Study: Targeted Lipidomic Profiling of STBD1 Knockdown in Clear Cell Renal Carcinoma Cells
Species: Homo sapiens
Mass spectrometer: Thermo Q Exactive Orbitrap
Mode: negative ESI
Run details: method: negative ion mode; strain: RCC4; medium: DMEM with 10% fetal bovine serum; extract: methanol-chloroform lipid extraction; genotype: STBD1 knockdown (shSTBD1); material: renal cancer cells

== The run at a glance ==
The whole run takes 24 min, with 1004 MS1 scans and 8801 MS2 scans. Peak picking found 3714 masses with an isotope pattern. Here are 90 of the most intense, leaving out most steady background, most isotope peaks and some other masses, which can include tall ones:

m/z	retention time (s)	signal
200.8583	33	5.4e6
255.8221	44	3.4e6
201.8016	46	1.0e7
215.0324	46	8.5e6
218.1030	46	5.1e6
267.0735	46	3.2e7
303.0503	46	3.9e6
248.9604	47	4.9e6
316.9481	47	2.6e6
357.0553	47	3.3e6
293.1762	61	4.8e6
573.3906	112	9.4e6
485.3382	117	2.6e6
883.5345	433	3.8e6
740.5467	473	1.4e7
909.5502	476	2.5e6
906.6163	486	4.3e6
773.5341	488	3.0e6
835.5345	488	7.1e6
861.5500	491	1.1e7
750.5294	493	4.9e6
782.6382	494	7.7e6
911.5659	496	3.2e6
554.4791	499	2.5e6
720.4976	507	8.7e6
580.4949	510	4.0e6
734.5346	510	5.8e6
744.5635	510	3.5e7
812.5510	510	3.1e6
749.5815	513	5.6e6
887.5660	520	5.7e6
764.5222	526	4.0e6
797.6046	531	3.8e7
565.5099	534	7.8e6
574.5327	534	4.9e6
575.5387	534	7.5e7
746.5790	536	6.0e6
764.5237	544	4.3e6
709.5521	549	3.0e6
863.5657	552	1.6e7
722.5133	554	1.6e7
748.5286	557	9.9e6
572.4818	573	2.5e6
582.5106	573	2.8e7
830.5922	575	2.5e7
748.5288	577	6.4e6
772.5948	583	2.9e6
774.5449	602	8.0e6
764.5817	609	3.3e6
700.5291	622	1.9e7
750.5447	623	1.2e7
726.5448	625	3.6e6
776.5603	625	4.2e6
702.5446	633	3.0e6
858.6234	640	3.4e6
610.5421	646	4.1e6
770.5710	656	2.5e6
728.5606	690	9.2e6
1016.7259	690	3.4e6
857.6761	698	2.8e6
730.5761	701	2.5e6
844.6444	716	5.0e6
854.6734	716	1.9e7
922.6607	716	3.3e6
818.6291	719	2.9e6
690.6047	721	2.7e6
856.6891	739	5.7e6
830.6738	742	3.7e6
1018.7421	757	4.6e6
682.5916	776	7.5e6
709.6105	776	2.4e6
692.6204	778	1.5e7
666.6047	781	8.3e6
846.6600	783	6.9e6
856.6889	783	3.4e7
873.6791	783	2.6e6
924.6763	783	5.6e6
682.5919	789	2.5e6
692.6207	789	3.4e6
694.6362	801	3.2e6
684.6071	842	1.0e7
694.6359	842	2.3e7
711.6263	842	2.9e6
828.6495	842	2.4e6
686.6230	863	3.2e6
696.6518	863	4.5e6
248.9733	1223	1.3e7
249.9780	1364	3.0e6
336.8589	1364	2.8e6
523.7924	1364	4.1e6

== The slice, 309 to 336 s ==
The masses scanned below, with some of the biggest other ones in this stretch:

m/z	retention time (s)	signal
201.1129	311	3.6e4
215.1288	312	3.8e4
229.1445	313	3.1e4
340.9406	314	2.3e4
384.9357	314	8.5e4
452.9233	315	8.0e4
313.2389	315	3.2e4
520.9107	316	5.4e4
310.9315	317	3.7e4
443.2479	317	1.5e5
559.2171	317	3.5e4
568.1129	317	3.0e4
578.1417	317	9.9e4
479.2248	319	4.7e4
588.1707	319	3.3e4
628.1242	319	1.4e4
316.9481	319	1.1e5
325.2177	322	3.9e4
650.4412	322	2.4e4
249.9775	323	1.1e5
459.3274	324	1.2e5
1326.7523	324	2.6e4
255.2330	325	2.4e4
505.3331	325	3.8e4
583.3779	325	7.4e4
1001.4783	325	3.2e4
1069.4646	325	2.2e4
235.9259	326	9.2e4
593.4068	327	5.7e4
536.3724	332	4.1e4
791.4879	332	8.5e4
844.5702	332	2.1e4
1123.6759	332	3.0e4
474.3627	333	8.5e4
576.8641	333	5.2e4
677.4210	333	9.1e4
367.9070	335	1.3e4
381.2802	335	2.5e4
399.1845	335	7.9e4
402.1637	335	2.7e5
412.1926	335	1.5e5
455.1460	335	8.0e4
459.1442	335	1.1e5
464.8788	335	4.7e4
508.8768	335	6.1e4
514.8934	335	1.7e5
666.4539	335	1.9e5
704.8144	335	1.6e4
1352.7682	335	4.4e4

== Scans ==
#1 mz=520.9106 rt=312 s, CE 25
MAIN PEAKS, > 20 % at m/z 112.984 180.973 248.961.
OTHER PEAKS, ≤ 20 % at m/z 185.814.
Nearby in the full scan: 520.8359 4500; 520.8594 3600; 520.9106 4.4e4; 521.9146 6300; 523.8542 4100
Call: Likely inorganic or metal-containing ion.

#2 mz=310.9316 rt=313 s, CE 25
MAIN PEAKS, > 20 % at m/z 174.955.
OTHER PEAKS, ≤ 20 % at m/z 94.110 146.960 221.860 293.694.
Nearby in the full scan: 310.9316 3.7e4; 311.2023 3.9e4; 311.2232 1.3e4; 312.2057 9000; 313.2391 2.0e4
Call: Likely inorganic or metal-containing ion. The spectrum may be mixed.

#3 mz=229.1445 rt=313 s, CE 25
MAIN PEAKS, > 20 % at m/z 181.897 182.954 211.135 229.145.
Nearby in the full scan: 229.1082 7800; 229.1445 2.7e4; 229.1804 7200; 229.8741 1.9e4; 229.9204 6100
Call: The ion is C12H21O4-. The spectrum may be mixed.

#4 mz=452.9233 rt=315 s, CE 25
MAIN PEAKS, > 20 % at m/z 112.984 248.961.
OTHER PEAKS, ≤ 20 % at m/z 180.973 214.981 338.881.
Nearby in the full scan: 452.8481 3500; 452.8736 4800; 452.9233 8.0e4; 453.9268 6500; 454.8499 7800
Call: Likely inorganic or metal-containing ion.

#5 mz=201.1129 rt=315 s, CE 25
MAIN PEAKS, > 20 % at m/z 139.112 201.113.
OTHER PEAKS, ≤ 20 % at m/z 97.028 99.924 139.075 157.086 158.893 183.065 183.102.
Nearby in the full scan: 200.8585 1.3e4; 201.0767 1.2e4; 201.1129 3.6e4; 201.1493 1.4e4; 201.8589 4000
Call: [M-H]- of C10H18O4; a weak lead is Sebacic acid, O=C(O)CCCCCCCCC(=O)O or something close to it. The spectrum may be mixed.

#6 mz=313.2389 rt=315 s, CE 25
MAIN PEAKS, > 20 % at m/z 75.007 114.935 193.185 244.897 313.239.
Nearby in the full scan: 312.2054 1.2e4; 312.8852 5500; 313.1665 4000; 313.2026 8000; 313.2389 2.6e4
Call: The ion is C18H33O4-. A better scan would help confirm this. Some main peaks are unassigned, so the spectrum may be mixed.

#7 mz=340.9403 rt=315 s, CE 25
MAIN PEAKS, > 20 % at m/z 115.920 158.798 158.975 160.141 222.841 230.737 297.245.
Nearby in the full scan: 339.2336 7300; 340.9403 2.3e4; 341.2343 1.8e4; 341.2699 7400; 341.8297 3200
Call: Likely inorganic or metal-containing ion. The spectrum may be mixed.

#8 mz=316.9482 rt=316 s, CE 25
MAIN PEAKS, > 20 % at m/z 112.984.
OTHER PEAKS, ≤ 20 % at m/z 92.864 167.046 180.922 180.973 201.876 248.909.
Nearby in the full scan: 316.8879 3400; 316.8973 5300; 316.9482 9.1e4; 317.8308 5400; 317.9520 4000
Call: Likely inorganic or metal-containing ion.

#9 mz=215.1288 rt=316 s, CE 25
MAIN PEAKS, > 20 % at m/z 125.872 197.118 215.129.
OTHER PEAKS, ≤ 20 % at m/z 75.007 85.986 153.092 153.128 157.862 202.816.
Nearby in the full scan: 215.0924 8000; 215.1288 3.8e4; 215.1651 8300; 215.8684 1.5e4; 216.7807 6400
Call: Ion C11H19O4-, likely [M-H]- of C11H20O4; structure open.

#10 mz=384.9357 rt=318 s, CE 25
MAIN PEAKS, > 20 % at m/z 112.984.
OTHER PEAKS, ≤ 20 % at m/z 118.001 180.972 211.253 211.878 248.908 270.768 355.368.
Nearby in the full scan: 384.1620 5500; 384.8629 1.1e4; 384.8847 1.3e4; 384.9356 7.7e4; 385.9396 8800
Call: Likely salt cluster ion: C6O6F9Na2-.

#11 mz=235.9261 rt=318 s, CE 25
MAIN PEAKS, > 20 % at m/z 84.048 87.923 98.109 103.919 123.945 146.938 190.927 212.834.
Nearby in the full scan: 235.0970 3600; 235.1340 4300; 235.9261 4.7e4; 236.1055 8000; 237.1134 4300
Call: Likely inorganic or metal-containing ion.

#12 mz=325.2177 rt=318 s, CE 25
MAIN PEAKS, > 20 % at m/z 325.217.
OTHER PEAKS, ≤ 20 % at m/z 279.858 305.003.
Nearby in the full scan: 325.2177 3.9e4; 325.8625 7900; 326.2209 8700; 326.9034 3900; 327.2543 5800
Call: Ion formula probably C22H29O2-. A better scan would help confirm this.

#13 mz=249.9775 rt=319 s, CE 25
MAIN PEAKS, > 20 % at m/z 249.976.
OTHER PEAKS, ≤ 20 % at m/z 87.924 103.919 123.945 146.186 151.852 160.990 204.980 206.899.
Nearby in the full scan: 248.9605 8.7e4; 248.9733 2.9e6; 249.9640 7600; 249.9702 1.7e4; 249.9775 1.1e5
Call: Likely inorganic or metal-containing ion.

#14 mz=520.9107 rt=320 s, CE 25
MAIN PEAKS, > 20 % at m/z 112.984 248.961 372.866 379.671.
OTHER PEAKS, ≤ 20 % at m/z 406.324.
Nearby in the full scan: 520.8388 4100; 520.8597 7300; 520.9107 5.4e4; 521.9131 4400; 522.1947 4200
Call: Likely inorganic or metal-containing ion.

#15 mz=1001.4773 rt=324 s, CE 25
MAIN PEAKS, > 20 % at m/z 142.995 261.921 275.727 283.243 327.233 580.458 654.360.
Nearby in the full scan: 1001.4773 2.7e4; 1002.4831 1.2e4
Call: Ion formula probably C47H80NaO17P2-. This ion alone may not settle the call.
Peak assignments: 142.995: C3H4NaO5-; 283.243: C21H31-; 327.233: C22H31O2-

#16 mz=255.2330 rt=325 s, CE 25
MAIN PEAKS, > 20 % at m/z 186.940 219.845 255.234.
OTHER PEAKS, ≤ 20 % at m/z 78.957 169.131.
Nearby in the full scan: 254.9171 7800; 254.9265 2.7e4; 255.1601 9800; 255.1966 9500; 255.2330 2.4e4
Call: Ion formula probably C16H31O2-. The spectrum may be mixed.

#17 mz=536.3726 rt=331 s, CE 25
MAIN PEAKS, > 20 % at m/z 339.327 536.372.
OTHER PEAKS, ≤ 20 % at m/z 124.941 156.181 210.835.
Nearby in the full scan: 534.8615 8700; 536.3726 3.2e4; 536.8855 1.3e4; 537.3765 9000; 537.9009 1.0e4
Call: Likely the lipid LPE 22:0 (C27H56NO7P, [M-H]-).
Peak assignments: 339.327: C22H43O2-; 536.372: precursor

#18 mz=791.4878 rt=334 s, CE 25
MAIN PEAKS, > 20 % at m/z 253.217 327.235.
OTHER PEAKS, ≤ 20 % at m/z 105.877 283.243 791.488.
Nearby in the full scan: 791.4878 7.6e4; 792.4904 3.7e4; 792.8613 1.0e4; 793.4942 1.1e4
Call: Ion C44H72O10P-, likely [M-H]- of C44H73O10P; structure open.
Peak assignments: 253.217: C16H29O2-; 283.243: C21H31-; 791.488: precursor

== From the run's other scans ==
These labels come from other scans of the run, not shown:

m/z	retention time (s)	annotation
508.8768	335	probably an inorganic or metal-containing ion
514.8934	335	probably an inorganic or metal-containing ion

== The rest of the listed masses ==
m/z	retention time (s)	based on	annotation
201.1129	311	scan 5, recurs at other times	tentatively Sebacic acid or an isomer, C10H18O4 [M-H]- (the spectrum may be mixed) (perhaps background, or a peak's tail)
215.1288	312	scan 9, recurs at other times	probably C11H20O4 [M-H]- (perhaps background, or a peak's tail)
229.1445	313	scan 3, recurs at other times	probably C12H21O4- (the spectrum may be mixed) (perhaps background, or a peak's tail)
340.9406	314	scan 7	probably an inorganic or metal-containing ion
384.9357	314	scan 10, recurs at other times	probably a salt cluster ion (perhaps background, or a peak's tail)
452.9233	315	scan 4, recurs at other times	probably an inorganic or metal-containing ion (perhaps background, or a peak's tail)
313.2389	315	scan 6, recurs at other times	probably C18H33O4- (the spectrum may be mixed) (perhaps background, or a peak's tail)
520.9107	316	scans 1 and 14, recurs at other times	probably an inorganic or metal-containing ion (perhaps background, or a peak's tail)
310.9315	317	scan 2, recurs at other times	probably an inorganic or metal-containing ion (perhaps background, or a peak's tail)
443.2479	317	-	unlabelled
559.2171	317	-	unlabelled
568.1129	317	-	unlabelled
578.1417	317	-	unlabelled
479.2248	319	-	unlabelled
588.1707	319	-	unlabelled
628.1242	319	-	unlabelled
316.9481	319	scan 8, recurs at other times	probably an inorganic or metal-containing ion (perhaps background, or a peak's tail)
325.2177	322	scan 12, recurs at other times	tentatively C22H29O2- (perhaps background, or a peak's tail)
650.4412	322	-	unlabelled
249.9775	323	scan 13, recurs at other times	probably an inorganic or metal-containing ion (perhaps background, or a peak's tail)
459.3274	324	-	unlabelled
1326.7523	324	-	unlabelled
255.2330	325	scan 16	tentatively C16H31O2- (the spectrum may be mixed)
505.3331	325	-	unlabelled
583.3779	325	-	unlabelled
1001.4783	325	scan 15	tentatively C47H80NaO17P2-
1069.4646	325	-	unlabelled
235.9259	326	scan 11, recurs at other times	probably an inorganic or metal-containing ion (perhaps background, or a peak's tail)
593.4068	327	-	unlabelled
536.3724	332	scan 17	likely LPE 22:0, C27H56NO7P [M-H]-
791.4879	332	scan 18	probably C44H73O10P [M-H]-
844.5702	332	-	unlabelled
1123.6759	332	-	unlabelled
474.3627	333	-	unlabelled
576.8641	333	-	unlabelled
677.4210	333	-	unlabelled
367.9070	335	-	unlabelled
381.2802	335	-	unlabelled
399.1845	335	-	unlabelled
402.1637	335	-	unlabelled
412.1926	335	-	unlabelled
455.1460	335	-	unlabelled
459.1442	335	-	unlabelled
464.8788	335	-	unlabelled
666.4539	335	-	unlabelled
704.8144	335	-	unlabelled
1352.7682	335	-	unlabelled